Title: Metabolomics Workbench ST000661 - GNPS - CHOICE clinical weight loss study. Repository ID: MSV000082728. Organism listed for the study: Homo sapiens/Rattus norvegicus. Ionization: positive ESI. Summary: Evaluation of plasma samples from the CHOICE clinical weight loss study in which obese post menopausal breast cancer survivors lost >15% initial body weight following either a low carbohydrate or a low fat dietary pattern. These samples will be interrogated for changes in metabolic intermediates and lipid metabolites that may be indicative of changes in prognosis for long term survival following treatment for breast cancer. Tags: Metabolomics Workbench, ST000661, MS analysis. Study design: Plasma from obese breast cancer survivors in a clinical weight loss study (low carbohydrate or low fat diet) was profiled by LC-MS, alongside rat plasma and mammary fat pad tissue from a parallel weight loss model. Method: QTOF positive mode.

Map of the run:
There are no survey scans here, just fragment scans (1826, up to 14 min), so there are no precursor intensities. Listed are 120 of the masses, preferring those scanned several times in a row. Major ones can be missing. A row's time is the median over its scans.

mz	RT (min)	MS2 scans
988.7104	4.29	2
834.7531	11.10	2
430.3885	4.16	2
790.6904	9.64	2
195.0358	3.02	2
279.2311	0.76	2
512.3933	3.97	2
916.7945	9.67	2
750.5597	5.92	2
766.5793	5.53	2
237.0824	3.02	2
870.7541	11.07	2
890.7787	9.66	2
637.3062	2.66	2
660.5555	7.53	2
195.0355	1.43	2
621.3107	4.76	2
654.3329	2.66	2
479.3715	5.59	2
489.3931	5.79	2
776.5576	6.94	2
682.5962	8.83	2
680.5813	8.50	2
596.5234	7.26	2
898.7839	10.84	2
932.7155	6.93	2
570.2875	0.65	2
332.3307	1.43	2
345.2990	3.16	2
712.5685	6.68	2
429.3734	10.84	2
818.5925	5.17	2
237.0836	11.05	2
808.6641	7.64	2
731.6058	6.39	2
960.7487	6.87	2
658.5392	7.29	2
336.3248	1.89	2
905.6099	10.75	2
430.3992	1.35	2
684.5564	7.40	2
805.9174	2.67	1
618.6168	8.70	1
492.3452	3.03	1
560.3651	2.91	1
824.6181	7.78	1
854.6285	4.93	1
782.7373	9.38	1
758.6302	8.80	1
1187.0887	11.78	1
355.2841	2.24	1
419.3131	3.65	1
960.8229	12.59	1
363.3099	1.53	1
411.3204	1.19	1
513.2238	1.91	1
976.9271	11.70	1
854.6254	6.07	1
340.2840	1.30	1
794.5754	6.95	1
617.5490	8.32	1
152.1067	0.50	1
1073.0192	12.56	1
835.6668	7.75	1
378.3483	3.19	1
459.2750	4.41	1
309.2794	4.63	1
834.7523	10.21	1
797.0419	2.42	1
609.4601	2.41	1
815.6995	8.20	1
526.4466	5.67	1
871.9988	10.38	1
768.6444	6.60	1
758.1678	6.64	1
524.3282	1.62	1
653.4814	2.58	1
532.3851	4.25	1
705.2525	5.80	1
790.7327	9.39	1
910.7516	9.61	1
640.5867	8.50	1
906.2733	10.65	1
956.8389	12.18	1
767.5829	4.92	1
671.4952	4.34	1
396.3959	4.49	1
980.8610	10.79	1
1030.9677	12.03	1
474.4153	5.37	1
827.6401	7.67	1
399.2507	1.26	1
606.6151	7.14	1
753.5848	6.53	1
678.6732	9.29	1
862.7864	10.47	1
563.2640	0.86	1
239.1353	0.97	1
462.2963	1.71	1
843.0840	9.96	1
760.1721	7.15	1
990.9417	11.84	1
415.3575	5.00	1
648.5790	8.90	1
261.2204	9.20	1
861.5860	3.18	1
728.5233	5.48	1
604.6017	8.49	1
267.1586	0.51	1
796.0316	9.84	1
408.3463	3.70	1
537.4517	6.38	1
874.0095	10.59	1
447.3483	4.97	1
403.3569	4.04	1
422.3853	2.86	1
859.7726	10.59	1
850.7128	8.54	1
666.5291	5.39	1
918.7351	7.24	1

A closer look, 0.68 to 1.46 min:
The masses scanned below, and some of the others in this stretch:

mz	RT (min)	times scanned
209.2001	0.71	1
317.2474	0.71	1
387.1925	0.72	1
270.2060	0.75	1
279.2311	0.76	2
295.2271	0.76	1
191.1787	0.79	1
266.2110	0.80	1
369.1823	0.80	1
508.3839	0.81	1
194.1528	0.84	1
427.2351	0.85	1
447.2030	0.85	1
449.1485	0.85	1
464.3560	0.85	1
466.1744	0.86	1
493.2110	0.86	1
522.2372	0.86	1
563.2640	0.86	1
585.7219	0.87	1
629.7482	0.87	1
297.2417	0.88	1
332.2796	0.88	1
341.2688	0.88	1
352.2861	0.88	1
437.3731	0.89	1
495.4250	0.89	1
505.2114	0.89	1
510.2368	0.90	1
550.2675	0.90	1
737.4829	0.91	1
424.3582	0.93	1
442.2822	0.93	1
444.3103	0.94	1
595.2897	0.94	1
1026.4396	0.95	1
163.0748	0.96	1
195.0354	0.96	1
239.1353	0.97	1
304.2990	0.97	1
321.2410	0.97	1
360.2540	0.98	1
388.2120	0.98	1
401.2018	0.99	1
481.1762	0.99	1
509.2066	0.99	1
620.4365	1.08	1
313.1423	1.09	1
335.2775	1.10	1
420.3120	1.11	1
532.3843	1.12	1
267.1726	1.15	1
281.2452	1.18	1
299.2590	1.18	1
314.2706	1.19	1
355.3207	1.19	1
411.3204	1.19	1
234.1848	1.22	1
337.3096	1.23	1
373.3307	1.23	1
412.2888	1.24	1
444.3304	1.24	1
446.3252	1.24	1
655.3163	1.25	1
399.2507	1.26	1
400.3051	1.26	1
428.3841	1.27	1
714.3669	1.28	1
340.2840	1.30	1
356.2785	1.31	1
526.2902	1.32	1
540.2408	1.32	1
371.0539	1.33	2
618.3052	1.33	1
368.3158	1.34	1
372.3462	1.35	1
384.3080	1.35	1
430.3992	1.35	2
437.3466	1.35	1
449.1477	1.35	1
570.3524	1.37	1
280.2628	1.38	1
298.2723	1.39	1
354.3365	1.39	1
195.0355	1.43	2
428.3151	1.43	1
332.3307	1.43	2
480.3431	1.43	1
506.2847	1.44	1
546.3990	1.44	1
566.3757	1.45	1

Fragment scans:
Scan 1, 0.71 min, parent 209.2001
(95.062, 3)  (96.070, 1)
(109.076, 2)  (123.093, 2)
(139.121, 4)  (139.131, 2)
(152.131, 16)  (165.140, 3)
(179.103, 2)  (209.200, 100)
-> Ion formula C13H25N2+; adduct and structure open. Estimated probability 0.96. Likely class: Azoles. A better scan would help confirm this.
Annotated peaks: 109.076 C6H9N2+; 209.200 C13H25N2+ (precursor)
Possible structures for C13H24N2 [M+H]+ (probability): 2,5-dipentyl-1H-imidazole, CCCCCc1cnc(CCCCC)[nH]1: 0.06; 4,5-dipentyl-1H-imidazole, CCCCCc1nc[nH]c1CCCCC: 0.05; something else: 0.89

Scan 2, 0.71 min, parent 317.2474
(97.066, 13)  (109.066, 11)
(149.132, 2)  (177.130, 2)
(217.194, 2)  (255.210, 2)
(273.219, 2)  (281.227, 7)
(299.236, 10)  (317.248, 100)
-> Ion formula C21H33O2+; adduct and structure open.

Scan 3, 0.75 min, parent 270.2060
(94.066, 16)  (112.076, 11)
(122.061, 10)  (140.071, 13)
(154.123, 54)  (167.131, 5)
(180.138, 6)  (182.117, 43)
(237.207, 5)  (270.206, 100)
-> Tentative composition C15H28NO3+. Estimated probability 0.69.
Annotated peaks: 112.076 C6H10NO+; 122.061 C7H8NO+; 140.071 C7H10NO2+; 154.123 C9H16NO+; 180.138 C11H18NO+ (loss of C4H10O2); 182.117 C10H16NO2+ (loss of C5H12O); 270.206 C15H28NO3+ (precursor)

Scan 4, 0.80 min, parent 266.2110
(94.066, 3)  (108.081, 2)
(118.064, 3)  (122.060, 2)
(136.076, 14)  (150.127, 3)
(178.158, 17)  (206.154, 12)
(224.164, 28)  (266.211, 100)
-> Ion formula C16H28NO2+; adduct and structure open. Estimated probability 0.94.
Annotated peaks: 94.066 C6H8N+; 108.081 C7H10N+; 118.064 C8H8N+; 122.060 C7H8NO+; 136.076 C8H10NO+; 150.127 C10H16N+; 178.158 C12H20N+ (loss of C4H8O2); 206.154 C13H20NO+ (loss of C3H8O); 224.164 C13H22NO2+ (loss of C3H6); 266.211 C16H28NO2+ (precursor)

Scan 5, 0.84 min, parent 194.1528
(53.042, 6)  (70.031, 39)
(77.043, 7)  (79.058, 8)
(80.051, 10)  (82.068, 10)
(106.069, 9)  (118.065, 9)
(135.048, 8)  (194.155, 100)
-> Tentative composition C12H20NO+. Possibly formed in the source.

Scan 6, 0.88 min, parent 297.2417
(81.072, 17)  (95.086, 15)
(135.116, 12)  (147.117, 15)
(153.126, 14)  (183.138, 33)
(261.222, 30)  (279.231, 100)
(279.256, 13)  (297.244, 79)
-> Ion formula C18H33O3+; adduct and structure open. Estimated probability 1.00.
Annotated peaks: 95.086 C7H11+; 135.116 C10H15+; 147.117 C11H15+; 183.138 C11H19O2+; 261.222 C18H29O+ (loss of 2 H2O); 279.231 C18H31O2+ (loss of H2O); 297.244 C18H33O3+ (precursor)

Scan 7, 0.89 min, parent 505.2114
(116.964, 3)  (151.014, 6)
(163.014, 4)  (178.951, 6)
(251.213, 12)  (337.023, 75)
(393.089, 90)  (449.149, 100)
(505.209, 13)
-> Precursor loses C4H8 to 449.149. Candidate ion formulas, none certain: C32H29N2O4+ 0.13.

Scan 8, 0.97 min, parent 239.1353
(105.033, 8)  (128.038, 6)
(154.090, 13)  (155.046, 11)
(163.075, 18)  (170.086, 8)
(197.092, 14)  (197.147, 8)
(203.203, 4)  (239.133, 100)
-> No annotation.

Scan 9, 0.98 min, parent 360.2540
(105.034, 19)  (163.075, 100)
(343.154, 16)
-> Ion formula C22H34NO3+; adduct and structure open. Estimated probability 0.96.
Annotated peaks: 105.034 C7H5O+; 163.075 C10H11O2+

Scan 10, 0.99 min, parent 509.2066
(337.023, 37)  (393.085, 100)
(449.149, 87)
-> Candidate ion formulas, none certain: C22H39O9P2+ 0.23.

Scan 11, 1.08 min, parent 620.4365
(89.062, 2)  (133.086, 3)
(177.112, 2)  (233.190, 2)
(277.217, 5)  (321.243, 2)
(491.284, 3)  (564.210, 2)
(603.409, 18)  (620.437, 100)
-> [M+NH4]+ of C32H58O10; best candidate, uncertain: Igepal CA, CC(C)(C)CC(C)(C)c1ccc(OCCOCCOCCOCCOCCOCCOCCOCCOCCO)cc1. Estimated probability 0.56. Likely class: Benzene and substituted derivatives.
Annotated peaks: 133.086 C6H13O3+; 177.112 C8H17O4+; 233.190 C16H25O+; 277.217 C18H29O2+; 321.243 C20H33O3+; 491.284 C24H43O10+; 603.409 C32H59O10+ (loss of NH3); 620.437 C32H62NO10+ (precursor)
Possible structures for C32H58O10 [M+NH4]+ (probability): Igepal CA, CC(C)(C)CC(C)(C)c1ccc(OCCOCCOCCOCCOCCOCCOCCOCCOCCO)cc1: 0.56; CCCCCCCCc1ccc(OCCOCCOCCOCCOCCOCCOCCOCCOCCO)cc1: 0.13; something else: 0.31

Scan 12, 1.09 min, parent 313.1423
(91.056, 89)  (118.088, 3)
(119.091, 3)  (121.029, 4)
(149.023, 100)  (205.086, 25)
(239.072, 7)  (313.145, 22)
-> Likely Benzyl butyl phthalate, CCCCOC(=O)c1ccccc1C(=O)OCc1ccccc1 or a close isomer (C19H20O4, [M+H]+). Estimated probability 0.80. Likely class: Benzene and substituted derivatives. A better scan would help confirm this.
Annotated peaks: 149.023 C8H5O3+; 205.086 C12H13O3+; 313.145 C19H21O4+ (precursor)

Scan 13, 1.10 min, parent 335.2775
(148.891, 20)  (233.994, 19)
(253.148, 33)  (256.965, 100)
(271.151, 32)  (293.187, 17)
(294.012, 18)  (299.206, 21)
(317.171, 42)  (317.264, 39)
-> Not annotated.

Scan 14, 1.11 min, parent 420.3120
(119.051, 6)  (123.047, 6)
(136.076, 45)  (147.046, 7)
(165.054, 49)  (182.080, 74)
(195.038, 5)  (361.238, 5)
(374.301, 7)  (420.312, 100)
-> Candidate ion formulas, none certain: C25H42NO4+ 0.79; C22H46NO4S+ 0.21. Top candidate: [M+H]+ of C25H41NO4. Under C25H42NO4+: fragments: 361.238 C22H33O4+, 182.080 C9H12NO3+, 165.054 C9H9O3+, 136.076 C8H10NO+. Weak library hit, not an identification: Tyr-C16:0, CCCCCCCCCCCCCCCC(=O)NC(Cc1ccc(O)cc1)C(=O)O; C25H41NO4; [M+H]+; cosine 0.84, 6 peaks.

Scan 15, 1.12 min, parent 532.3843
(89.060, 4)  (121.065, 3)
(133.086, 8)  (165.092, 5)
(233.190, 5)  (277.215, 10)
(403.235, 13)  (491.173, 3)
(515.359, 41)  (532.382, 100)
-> Likely CC(C)(C)CC(C)(C)c1ccc(OCCOCCOCCOCCOCCOCCOCCO)cc1 (C28H50O8, [M+NH4]+). Estimated probability 0.72. Likely class: Benzene and substituted derivatives.
Annotated peaks: 121.065 C8H9O+; 165.092 C10H13O2+; 233.190 C16H25O+ (piece *CCOc1ccc(C(C)(C)CC(C)(C)C)cc1); 277.215 C18H29O2+ (piece *CCOCCOc1ccc(C(C)(C)CC(C)(C)C)cc1); 403.235 C20H35O8+ (piece *c1ccc(OCCOCCOCCOCCOCCOCCOCCO)cc1); 515.359 C28H51O8+ (loss of NH3); 532.382 C28H54NO8+ (precursor)
Possible structures for C28H50O8 [M+NH4]+ (probability): CC(C)(C)CC(C)(C)c1ccc(OCCOCCOCCOCCOCCOCCOCCO)cc1: 0.72; CCCCCC(C)(C)c1ccc(OCCOCCOCCOCCOCCOCCOCCO)cc1: 0.03; something else: 0.25

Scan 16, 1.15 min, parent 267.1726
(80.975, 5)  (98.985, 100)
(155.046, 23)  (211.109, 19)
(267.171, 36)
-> [M+H]+ of C12H27O4P: Tributyl phosphate, CCCCOP(=O)(OCCCC)OCCCC. Estimated probability 0.92. Likely class: Organic phosphoric acids and derivatives.
Annotated peaks: 98.985 H4O4P+; 155.046 C4H12O4P+; 211.109 C8H20O4P+ (piece *OP(=O)(OCCCC)OCCCC); 267.171 C12H28O4P+ (precursor)
Possible structures for C12H27O4P [M+H]+ (probability): Tributyl phosphate, CCCCOP(=O)(OCCCC)OCCCC: 0.92; something else: 0.08

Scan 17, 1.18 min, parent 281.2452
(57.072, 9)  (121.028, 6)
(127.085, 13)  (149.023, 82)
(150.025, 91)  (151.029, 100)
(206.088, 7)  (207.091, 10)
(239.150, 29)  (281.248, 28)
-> Tentative composition C18H33O2+. A better scan would help confirm this. Some main peaks are unassigned, so the spectrum may be mixed.

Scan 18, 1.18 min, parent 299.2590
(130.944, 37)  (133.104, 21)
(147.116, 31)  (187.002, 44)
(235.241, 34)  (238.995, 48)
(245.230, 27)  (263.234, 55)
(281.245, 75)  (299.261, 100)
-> Not annotated.

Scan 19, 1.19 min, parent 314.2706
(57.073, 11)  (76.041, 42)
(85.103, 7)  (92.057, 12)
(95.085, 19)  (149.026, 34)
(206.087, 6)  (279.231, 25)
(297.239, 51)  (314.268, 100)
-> Tentative composition C18H36NO3+.

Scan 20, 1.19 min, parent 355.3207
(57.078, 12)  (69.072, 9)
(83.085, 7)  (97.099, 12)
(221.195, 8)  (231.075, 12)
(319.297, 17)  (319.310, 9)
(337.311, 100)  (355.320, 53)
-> Ion formula C22H43O3+; adduct and structure open. Estimated probability 0.94.
Annotated peaks: 83.085 C6H11+; 337.311 C22H41O2+ (loss of H2O); 355.320 C22H43O3+ (precursor)
Possible structures for C22H42O3 [M+H]+ (probability): 3-hexyl-4-hydroxy-6-undecyloxan-2-one, CCCCCCCCCCCC1CC(O)C(CCCCCC)C(=O)O1: 0.07; 3-hexyl-4-[(2R)-2-hydroxytridecyl]oxetan-2-one, CCCCCCCCCCCC(O)CC1OC(=O)C1CCCCCC: 0.06; something else: 0.87

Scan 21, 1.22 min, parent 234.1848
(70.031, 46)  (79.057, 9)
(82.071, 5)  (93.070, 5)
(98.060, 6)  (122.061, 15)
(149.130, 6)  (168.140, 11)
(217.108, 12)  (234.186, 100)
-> Tentative composition C15H24NO+.

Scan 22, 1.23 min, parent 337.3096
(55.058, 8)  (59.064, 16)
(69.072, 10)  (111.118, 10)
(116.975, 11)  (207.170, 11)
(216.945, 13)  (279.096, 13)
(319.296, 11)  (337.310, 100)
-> Ion formula C22H41O2+; adduct and structure open.

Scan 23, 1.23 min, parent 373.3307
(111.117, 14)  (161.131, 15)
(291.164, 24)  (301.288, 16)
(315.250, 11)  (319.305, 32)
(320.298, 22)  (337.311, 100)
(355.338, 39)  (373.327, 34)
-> Ion C22H45O4+, likely [M+H]+ of C22H44O4; structure open.

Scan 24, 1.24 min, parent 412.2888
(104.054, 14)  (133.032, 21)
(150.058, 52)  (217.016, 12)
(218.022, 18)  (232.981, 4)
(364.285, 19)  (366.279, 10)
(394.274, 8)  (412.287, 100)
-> Ion C23H42NO3S+, likely [M+H]+ of C23H41NO3S; structure open. Estimated probability 0.97. Likely class: Carboxylic acids and derivatives.
Annotated peaks: 104.054 C4H10NS+; 133.032 C5H9O2S+; 150.058 C5H12NO2S+; 364.285 C22H38NO3+ (loss of CH4S); 412.287 C23H42NO3S+ (precursor)

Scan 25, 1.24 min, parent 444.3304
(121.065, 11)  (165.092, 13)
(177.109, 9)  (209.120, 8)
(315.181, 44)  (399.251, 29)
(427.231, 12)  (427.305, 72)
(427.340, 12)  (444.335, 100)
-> Likely CC(C)(C)CC(C)(C)c1ccc(OCCOCCOCCOCCOCCO)cc1 (C24H42O6, [M+NH4]+). Estimated probability 0.75. Likely class: Benzene and substituted derivatives.
Annotated peaks: 121.065 C8H9O+; 209.120 C15H15N+•; 315.181 C16H27O6+ (piece *c1ccc(OCCOCCOCCOCCOCCO)cc1); 427.305 C24H43O6+ (loss of NH3); 444.335 C24H46NO6+ (precursor)
Possible structures for C24H42O6 [M+NH4]+ (probability): CC(C)(C)CC(C)(C)c1ccc(OCCOCCOCCOCCOCCO)cc1: 0.75; something else: 0.25

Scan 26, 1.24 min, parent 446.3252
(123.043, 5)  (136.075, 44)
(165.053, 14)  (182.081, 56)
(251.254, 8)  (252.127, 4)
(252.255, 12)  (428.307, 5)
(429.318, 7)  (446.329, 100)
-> Tentative composition C27H44NO4+. A better scan would help confirm this.

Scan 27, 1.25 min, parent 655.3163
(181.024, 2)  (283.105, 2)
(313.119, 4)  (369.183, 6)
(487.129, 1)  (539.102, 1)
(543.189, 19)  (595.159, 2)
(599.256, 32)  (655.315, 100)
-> Precursor loses C4H8 to 599.256. Candidate ion formulas, none certain: C40H44N2NaO5+ 0.18.

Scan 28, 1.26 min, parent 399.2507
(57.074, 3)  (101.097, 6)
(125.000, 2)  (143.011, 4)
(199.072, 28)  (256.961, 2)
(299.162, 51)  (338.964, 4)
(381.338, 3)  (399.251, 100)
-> Level 2: Tri(butoxyethyl)phosphate | C18H39O7P | [M+H]+ | CCCCOCCOP(=O)(OCCOCCCC)OCCOCCCC.
Annotated peaks: 101.097 C6H13O+ (piece *CCOCCCC); 125.000 C2H6O4P+; 143.011 C2H8O5P+; 199.072 C6H16O5P+; 299.162 C12H28O6P+ (piece *OP(=O)(OCCOCCCC)OCCOCCCC); 399.251 C18H40O7P+ (precursor)

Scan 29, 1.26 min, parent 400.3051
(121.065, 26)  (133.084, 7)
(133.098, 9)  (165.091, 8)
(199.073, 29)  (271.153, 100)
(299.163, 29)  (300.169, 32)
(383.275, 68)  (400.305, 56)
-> Ion formula C22H42NO5+; adduct and structure open. A better scan would help confirm this.

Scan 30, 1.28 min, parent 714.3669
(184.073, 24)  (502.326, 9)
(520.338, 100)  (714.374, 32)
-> Candidate ion formulas, none certain: C33H57NNaO14+ 0.14.

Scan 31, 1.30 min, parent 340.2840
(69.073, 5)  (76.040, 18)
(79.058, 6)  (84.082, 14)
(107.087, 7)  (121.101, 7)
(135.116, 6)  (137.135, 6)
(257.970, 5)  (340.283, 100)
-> A weak lead: FA 18:1 amide of glycine, C20H37NO3, [M+H]+.

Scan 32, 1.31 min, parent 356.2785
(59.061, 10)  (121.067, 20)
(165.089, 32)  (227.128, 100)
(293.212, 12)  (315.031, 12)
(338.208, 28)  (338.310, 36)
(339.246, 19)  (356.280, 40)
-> Ion formula C20H38NO4+; adduct and structure open.

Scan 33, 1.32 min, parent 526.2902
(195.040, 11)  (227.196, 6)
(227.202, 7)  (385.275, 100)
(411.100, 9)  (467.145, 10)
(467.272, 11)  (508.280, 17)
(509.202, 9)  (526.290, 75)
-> [M+H]+ of LPE 22:6, C27H44NO7P (rule-based lipid annotation).
Annotated peaks: 385.275 C25H37O3+; 508.280 C27H43NO6P+ (loss of H2O); 526.290 C27H45NO7P+ (precursor)

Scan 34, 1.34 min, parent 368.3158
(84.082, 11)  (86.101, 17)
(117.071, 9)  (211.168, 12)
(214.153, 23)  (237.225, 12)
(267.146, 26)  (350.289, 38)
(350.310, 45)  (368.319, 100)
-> Fragments with one fitting formula: 117.071 C9H9+, 84.082 C5H10N+. Often a marker: 84.082 (lysine or pipecolate immonium); isomers are possible.

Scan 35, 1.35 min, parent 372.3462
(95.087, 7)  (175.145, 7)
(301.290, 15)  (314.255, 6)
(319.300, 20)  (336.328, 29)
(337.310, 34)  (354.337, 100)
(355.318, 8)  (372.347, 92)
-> Ion C22H46NO3+, likely [M+H]+ of C22H45NO3; structure open. Estimated probability 0.88.
Annotated peaks: 301.290 C22H37+; 319.300 C22H39O+ (loss of 2 H2O + NH3); 336.328 C22H42NO+ (loss of 2 H2O); 337.310 C22H41O2+ (loss of H2O + NH3); 354.337 C22H44NO2+ (loss of H2O); 372.347 C22H46NO3+ (precursor)

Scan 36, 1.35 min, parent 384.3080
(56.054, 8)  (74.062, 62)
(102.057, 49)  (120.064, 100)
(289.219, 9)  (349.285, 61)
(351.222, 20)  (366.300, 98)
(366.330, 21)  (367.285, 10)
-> Tentative composition C22H42NO4+. A better scan would help confirm this.

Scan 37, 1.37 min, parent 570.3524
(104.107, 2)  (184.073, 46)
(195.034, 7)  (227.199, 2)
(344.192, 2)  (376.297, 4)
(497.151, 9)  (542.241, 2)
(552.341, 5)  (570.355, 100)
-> Lipid: LPC 22:5 (C30H52NO7P, [M+H]+).
Annotated peaks: 104.107 C5H14NO+; 184.073 C5H15NO4P+; 376.297 C20H43NO3P+; 570.355 C30H53NO7P+ (precursor)

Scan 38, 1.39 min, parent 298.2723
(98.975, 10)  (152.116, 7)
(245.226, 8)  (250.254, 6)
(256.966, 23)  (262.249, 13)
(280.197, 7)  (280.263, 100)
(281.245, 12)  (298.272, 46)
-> Tentative composition C18H36NO2+. Estimated probability 0.78.
Annotated peaks: 245.226 C18H29+ (loss of 2 H2O + NH3); 250.254 C17H32N+ (loss of CH4O2); 280.263 C18H34NO+ (loss of H2O); 298.272 C18H36NO2+ (precursor)

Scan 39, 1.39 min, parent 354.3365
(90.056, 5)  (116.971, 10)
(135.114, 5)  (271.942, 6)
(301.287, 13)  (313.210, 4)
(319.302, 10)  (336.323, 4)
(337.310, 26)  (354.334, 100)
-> Appears at about the same time as scan 35, and together they fit one molecule, C22H45NO3, as [M+H]+ there and [M+H-H2O]+ here. Without that clue: Precursor loses NH3 to 337.310.

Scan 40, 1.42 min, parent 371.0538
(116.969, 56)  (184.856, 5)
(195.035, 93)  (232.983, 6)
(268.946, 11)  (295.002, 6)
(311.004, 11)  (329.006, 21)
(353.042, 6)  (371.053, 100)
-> Likely metal adduct ion. Estimated probability 0.78.

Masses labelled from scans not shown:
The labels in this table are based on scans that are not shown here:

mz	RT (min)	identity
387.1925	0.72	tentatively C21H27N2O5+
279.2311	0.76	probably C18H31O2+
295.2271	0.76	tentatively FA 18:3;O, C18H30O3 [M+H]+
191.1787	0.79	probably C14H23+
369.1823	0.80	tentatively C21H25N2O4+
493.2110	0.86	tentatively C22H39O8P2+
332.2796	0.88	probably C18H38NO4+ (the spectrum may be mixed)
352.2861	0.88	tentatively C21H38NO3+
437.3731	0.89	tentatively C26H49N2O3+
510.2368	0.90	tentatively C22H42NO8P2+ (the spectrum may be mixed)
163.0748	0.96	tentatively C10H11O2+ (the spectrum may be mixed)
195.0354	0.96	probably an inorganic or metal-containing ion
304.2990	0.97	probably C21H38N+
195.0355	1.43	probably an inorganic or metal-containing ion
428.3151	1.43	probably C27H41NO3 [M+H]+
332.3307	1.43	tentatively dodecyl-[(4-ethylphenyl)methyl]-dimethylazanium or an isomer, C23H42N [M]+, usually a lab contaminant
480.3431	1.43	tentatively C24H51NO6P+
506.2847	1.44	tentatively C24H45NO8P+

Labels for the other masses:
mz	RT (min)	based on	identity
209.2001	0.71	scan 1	probably C13H25N2+
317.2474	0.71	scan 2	probably C21H33O2+
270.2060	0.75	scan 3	tentatively C15H28NO3+
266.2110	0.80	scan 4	C16H28NO2+
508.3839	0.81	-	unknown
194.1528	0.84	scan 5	tentatively C12H20NO+
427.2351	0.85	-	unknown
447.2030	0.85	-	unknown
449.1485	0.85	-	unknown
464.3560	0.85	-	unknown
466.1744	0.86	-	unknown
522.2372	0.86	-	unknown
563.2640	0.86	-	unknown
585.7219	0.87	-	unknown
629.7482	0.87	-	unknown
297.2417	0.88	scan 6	C18H33O3+
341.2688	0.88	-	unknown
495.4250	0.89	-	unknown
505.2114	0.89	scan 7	unknown
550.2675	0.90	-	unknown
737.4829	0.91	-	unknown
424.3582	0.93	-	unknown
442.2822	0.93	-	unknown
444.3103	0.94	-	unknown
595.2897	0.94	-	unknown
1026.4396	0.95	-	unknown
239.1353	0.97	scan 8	unknown
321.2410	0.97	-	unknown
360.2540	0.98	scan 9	C22H34NO3+
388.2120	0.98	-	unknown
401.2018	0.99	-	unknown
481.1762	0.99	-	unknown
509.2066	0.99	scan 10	unknown
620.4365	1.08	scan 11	tentatively Igepal CA, C32H58O10 [M+NH4]+, usually a lab contaminant
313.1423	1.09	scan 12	likely Benzyl butyl phthalate or an isomer, C19H20O4 [M+H]+, usually a lab contaminant
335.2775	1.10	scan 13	unknown
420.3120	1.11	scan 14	unknown
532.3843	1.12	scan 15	likely CC(C)(C)CC(C)(C)c1ccc(OCCOCCOCCOCCOCCOCCOCCO)cc1, C28H50O8 [M+NH4]+, usually a lab contaminant
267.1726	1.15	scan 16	Tributyl phosphate, C12H27O4P [M+H]+, usually a lab contaminant
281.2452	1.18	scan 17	tentatively C18H33O2+ (the spectrum may be mixed)
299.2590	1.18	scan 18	unknown
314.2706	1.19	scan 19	tentatively C18H36NO3+
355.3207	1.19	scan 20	C22H43O3+
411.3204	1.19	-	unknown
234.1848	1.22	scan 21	tentatively C15H24NO+
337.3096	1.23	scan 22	probably C22H41O2+
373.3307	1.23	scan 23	probably C22H44O4 [M+H]+
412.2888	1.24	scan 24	probably C23H41NO3S [M+H]+
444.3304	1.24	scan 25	likely CC(C)(C)CC(C)(C)c1ccc(OCCOCCOCCOCCOCCO)cc1, C24H42O6 [M+NH4]+, usually a lab contaminant
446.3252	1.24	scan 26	tentatively C27H44NO4+
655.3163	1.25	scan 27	unknown
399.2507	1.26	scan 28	putatively Tri(butoxyethyl)phosphate, C18H39O7P [M+H]+, usually a lab contaminant
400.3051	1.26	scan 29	probably C22H42NO5+
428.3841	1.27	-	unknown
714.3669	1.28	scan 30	unknown
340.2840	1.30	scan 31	tentatively FA 18:1 amide of glycine, C20H37NO3 [M+H]+
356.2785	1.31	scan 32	probably C20H38NO4+
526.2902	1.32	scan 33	LPE 22:6, C27H44NO7P [M+H]+
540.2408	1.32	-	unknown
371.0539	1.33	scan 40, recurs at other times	probably a metal adduct ion (perhaps background, or a peak's tail)
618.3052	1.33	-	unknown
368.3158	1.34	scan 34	unknown
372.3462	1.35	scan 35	probably C22H45NO3 [M+H]+
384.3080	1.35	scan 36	tentatively C22H42NO4+
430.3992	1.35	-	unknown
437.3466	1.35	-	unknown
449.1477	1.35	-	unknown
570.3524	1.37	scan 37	LPC 22:5, C30H52NO7P [M+H]+
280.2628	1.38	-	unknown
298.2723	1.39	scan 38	tentatively C18H36NO2+
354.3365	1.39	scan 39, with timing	probably [M+H-H2O]+ of the molecule that gives 372.3462 (C22H45NO3)
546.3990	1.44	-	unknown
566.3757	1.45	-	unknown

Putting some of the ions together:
- At 1.35 min, 2 masses probably come from one molecule, C22H45NO3: 372.3462 [M+H]+ and 354.3365 [M+H-H2O]+.